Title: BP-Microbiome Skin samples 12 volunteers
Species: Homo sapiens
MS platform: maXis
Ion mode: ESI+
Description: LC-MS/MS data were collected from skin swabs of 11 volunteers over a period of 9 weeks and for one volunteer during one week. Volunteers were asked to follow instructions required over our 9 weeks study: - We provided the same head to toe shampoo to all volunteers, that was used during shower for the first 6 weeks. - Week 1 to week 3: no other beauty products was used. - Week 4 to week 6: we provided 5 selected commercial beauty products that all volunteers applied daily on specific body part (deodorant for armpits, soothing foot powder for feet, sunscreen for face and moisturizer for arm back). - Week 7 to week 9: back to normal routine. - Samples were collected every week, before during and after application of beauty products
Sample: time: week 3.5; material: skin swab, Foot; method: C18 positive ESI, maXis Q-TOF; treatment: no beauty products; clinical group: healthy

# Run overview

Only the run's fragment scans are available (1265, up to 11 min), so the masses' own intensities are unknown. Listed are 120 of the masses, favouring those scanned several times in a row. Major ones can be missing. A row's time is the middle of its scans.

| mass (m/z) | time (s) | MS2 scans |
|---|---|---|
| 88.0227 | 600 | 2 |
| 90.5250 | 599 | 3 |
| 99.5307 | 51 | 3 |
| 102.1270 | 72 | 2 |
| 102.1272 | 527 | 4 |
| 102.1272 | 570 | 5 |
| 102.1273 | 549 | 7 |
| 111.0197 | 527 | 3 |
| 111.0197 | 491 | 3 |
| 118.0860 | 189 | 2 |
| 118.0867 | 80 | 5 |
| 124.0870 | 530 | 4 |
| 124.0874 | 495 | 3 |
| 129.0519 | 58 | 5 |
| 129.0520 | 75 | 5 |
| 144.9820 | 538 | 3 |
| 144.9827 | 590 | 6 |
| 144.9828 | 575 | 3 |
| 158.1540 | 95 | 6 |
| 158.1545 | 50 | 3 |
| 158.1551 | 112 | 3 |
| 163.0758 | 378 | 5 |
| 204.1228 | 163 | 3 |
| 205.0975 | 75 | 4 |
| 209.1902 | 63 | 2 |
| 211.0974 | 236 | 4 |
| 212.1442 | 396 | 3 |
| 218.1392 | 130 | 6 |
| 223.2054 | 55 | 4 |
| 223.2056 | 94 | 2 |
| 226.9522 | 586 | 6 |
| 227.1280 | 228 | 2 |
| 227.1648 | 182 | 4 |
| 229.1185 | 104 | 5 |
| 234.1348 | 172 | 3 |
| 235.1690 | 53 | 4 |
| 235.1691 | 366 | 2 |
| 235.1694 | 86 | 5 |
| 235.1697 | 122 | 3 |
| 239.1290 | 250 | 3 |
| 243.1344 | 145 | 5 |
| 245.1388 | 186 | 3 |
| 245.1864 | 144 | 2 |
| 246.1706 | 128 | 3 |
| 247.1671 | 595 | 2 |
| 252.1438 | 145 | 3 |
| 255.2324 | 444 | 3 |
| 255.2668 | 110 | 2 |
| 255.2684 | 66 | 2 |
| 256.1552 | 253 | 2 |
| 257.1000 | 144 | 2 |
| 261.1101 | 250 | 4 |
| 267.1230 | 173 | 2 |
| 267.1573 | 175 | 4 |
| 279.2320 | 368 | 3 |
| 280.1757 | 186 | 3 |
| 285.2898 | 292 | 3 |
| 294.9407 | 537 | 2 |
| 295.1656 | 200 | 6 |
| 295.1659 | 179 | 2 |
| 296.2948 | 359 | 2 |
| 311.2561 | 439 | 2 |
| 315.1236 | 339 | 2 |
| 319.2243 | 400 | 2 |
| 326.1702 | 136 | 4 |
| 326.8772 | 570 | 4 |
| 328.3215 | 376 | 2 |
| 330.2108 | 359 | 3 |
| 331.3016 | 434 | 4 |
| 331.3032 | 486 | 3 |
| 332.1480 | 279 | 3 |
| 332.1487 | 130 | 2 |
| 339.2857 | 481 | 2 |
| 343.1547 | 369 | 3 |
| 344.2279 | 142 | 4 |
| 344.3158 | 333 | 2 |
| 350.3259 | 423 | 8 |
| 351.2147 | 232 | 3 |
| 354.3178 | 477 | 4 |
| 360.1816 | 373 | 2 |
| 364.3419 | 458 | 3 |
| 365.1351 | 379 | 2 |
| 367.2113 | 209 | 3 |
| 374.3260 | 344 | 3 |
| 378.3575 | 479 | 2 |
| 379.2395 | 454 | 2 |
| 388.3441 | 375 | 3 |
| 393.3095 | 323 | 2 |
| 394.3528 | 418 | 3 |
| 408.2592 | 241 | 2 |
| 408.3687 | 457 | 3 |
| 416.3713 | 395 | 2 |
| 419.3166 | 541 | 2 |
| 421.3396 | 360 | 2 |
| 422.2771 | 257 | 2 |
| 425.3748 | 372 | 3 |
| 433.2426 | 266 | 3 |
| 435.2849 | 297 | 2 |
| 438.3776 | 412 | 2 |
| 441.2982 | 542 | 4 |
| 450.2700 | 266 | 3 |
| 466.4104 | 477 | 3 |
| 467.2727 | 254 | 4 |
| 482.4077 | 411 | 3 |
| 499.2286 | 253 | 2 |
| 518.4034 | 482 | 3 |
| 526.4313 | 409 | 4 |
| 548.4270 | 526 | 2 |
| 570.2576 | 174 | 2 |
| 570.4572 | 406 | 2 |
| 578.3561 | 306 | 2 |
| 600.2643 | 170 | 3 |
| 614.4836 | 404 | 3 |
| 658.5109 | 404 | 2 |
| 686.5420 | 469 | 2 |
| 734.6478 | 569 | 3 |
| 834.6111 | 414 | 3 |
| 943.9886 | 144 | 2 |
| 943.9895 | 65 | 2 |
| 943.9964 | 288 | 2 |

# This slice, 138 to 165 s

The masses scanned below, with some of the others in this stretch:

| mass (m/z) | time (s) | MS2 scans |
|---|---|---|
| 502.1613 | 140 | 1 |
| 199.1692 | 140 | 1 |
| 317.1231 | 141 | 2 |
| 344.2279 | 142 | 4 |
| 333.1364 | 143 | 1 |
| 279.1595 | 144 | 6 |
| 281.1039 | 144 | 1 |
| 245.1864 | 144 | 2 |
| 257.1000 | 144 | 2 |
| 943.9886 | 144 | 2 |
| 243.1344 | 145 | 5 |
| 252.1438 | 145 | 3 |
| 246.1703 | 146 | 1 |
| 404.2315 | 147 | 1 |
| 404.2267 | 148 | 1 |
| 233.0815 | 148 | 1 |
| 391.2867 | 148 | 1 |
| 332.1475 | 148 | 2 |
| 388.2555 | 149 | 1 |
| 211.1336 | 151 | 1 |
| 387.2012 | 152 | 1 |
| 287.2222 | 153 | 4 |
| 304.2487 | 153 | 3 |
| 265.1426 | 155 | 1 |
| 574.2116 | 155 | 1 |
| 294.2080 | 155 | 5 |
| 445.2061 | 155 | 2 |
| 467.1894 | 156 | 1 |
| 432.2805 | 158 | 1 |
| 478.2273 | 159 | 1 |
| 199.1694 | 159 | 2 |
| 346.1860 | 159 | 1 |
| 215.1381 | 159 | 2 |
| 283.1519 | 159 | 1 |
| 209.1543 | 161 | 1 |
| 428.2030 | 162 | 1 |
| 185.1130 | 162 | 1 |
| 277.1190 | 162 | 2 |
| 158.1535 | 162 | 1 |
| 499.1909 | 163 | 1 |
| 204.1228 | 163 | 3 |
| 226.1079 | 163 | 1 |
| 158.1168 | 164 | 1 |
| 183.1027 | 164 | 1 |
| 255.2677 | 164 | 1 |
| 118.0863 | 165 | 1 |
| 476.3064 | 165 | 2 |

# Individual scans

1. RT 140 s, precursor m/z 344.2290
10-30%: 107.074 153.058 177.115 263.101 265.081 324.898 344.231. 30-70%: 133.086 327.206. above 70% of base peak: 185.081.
Composition C14H34NO8+; not identified further. A better scan would help confirm this.

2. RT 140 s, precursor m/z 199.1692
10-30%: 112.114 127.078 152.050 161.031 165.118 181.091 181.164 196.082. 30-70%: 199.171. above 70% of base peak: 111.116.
Best ion formula, uncertain: C12H23O2+.

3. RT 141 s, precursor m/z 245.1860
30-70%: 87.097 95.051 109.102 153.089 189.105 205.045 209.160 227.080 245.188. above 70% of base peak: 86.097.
Composition C12H25N2O3+; not identified further. A better scan would help confirm this. Much of the strong signal is not assigned to this ion.

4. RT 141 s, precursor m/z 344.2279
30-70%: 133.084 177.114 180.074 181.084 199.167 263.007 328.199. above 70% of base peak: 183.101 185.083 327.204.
Composition C14H34NO8+; not identified further. A better scan would help confirm this.

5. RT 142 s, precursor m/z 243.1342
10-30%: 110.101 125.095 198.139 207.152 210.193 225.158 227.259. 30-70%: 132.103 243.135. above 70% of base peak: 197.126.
Composition C11H19N2O4+; not identified further. A better scan would help confirm this.

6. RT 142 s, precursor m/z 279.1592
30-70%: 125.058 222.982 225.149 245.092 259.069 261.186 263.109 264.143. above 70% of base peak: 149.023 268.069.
Best ion formula, uncertain: C16H23O4+. Much of the strong signal is not assigned to this ion.

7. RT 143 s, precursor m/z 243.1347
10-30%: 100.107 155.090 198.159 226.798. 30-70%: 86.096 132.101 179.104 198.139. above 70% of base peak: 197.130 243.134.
Best ion formula, uncertain: C11H19N2O4+.

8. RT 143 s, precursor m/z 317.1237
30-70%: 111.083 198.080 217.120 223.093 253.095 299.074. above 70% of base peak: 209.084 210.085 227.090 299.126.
Best ion formula, uncertain: C14H21O8+. A better scan would help confirm this. Much of the strong signal is not assigned to this ion.

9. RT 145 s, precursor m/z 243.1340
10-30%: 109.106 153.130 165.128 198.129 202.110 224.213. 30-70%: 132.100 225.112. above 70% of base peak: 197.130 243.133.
Composition C11H19N2O4+; not identified further. A better scan would help confirm this. Much of the strong signal is not assigned to this ion.

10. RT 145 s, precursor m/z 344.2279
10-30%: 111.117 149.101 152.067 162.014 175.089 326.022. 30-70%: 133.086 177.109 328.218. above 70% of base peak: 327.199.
Best ion formula, uncertain: C14H34NO8+. Much of the strong signal is not assigned to this ion.

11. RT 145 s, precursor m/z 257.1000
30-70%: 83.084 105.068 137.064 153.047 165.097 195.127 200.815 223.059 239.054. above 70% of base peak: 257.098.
Composition C10H18NaO6+; not identified further. Another ion of the same compound would help confirm this. Much of the strong signal is not assigned to this ion.

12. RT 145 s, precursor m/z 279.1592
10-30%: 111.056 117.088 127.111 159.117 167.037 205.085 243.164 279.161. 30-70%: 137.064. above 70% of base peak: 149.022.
C16H23O4+; most likely C16H22O4 as [M+H]+. No structure assigned. Much of the strong signal is not assigned to this ion.

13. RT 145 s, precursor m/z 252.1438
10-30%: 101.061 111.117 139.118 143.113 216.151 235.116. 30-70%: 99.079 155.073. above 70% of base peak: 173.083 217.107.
Best ion formula, uncertain: C10H22NO6+. Another ion of the same compound would help confirm this.

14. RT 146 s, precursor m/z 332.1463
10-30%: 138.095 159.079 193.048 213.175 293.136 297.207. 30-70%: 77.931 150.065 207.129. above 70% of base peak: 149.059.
Best ion formula, uncertain: C18H22NO5+. A better scan would help confirm this. Much of the strong signal is not assigned to this ion.

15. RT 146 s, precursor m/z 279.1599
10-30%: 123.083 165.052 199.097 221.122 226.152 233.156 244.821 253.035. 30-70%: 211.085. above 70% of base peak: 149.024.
C16H23O4+; most likely C16H22O4 as [M+H]+. No structure assigned. Much of the strong signal is not assigned to this ion.

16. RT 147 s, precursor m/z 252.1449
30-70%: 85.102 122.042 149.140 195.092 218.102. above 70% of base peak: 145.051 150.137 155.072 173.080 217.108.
Composition C10H22NO6+; not identified further. A better scan would help confirm this.

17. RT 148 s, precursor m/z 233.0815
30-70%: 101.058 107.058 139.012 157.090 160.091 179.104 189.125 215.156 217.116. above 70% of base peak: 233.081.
No formula scored well. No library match.

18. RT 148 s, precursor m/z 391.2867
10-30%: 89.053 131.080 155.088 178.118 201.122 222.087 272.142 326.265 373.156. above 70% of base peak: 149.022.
By mass alone: 131.080 C5H11N2O2+. No formula scored well. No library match.

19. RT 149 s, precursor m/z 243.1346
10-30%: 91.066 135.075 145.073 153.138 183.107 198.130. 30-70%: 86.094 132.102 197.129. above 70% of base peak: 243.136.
Best ion formula, uncertain: C11H19N2O4+.

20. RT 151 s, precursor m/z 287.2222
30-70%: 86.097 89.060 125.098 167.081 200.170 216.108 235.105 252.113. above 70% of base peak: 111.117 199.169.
By mass alone: 111.117 C8H15+, 89.060 C4H9O2+, 86.097 C5H12N+. Commonly read as 89.060 (polyethylene glycol unit), 86.097 (leucine or isoleucine immonium), though other structures fit. No formula scored well. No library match.

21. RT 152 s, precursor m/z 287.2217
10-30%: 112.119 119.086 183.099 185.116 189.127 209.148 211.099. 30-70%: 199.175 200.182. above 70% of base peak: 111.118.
Best ion formula, uncertain: C16H31O4+. Much of the strong signal is not assigned to this ion.

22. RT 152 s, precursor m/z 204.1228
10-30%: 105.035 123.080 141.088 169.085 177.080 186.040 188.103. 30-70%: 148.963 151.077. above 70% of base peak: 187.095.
Composition C9H18NO4+; not identified further. A better scan would help confirm this.

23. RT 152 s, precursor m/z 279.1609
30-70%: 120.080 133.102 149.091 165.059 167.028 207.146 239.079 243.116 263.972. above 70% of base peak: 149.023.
Precursor loses C6H10O4 to 133.102. By mass alone: 133.102 C10H13+. No formula scored well. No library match.

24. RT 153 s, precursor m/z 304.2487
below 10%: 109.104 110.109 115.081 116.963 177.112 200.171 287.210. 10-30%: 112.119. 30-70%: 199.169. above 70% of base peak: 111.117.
Best ion formula, uncertain: C16H34NO4+. A better scan would help confirm this.
Chance of each structure for C16H30O4 [M+NH4]+:
2,2,4-Trimethyl-1,3-pentadienol diisobutyrate, CC(C)C(=O)OCC(C)(C)C(OC(=O)C(C)C)C(C)C, p=0.28
something else, p=0.72
Fragment ions:
111.117 = C8H15+
199.169 = C12H23O2+

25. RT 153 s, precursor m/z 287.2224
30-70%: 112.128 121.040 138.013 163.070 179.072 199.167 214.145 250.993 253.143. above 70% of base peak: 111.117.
Best ion formula, uncertain: C16H31O4+. Much of the strong signal is not assigned to this ion.

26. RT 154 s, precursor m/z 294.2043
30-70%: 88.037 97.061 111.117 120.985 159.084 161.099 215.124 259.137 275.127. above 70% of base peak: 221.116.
By mass alone: 111.117 C8H15+. No formula scored well. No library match.

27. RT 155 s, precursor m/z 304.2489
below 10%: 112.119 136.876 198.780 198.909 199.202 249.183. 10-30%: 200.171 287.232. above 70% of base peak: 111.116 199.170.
Best ion formula, uncertain: C16H34NO4+.
Fragment ions:
111.116 = C8H15+
199.170 = C12H23O2+

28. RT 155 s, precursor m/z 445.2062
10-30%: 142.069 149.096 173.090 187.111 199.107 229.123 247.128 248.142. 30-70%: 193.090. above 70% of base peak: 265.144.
C21H33O10+; most likely C21H32O10 as [M+H]+. No structure assigned.

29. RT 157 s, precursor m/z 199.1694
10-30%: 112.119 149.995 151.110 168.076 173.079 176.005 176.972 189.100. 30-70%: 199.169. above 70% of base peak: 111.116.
Best ion formula, uncertain: C12H23O2+. Much of the strong signal is not assigned to this ion.

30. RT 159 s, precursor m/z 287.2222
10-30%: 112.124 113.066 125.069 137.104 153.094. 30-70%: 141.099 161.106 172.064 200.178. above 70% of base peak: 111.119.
Best ion formula, uncertain: C16H31O4+. Much of the strong signal is not assigned to this ion.

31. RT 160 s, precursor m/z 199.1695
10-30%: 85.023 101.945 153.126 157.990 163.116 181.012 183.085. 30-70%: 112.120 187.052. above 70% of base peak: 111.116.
Best ion formula, uncertain: C12H23O2+. Much of the strong signal is not assigned to this ion.

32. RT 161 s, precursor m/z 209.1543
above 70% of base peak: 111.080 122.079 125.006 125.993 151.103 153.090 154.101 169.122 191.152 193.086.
Best ion formula, uncertain: C13H21O2+. A better scan would help confirm this. Much of the strong signal is not assigned to this ion.

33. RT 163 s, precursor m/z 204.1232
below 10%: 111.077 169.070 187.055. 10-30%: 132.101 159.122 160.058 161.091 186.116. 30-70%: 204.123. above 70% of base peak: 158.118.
Composition C9H18NO4+; not identified further. Likely class: Carboxylic acids and derivatives. A better scan would help confirm this.
Fragment ions:
132.101 = C6H14NO2+ (loss of C3H4O2)
158.118 = C8H16NO2+ (loss of CH2O2)
204.123 = precursor

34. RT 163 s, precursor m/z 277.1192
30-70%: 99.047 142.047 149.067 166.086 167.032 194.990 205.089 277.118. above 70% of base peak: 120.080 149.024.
Best ion formula, uncertain: C14H17N2O4+. Much of the strong signal is not assigned to this ion.

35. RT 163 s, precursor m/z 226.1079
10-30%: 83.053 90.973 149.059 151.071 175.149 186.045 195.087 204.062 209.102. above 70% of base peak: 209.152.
No formula scored well. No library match.

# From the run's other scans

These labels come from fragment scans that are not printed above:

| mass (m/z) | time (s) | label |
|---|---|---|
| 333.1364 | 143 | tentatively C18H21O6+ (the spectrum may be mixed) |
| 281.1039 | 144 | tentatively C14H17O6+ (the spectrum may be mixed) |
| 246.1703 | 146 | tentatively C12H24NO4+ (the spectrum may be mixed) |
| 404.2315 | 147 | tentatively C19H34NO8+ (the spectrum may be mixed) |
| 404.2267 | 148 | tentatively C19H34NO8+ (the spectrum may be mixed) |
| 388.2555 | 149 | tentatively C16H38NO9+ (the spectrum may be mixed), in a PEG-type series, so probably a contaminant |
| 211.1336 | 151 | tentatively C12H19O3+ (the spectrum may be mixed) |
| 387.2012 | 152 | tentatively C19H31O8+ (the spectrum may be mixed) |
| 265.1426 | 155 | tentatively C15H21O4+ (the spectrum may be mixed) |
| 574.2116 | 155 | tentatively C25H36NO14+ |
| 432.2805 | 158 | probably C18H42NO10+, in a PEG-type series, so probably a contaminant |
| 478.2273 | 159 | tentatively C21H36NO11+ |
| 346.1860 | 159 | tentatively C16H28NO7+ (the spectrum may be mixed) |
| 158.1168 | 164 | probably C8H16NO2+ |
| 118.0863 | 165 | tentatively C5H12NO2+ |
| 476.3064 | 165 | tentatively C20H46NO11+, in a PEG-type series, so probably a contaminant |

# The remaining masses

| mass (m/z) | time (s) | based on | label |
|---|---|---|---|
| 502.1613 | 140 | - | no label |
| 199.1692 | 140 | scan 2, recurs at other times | tentatively C12H23O2+ (perhaps background, or a peak's tail) |
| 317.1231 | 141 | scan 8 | tentatively C14H21O8+ (the spectrum may be mixed) |
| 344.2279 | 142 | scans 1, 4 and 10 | probably C14H34NO8+, in a PEG-type series, so probably a contaminant |
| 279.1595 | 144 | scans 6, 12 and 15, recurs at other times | probably C16H22O4 [M+H]+ (the spectrum may be mixed) (perhaps background, or a peak's tail) |
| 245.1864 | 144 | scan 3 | probably C12H25N2O3+ (the spectrum may be mixed) |
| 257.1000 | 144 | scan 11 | probably C10H18NaO6+ (the spectrum may be mixed) |
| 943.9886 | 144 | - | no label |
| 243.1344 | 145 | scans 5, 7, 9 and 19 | probably C11H19N2O4+ |
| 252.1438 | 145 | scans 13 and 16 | tentatively C10H22NO6+ |
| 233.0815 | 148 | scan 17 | no label |
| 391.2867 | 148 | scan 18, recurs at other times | no label (perhaps background, or a peak's tail) |
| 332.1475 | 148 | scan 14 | tentatively C18H22NO5+ (the spectrum may be mixed) |
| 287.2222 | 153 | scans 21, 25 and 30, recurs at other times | tentatively C16H31O4+ (the spectrum may be mixed) (perhaps background, or a peak's tail) |
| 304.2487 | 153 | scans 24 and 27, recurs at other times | tentatively C16H34NO4+ (perhaps background, or a peak's tail) |
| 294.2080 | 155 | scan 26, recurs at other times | no label (perhaps background, or a peak's tail) |
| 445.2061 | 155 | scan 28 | probably C21H32O10 [M+H]+ |
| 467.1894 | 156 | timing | probably [M+Na]+ of the molecule that gives 445.2061 (C21H32O10) |
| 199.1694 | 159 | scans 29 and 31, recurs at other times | tentatively C12H23O2+ (the spectrum may be mixed) (perhaps background, or a peak's tail) |
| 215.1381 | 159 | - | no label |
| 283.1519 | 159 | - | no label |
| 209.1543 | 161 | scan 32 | tentatively C13H21O2+ (the spectrum may be mixed) |
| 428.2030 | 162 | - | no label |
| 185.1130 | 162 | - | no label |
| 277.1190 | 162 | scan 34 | tentatively C14H17N2O4+ (the spectrum may be mixed) |
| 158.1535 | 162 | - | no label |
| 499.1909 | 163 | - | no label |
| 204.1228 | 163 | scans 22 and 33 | probably C9H18NO4+ |
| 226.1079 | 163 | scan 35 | no label |
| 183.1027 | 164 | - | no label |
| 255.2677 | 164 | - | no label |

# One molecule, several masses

- At 155 s, 2 masses probably come from one molecule, C21H32O10: 445.2061 [M+H]+ and 467.1894 [M+Na]+.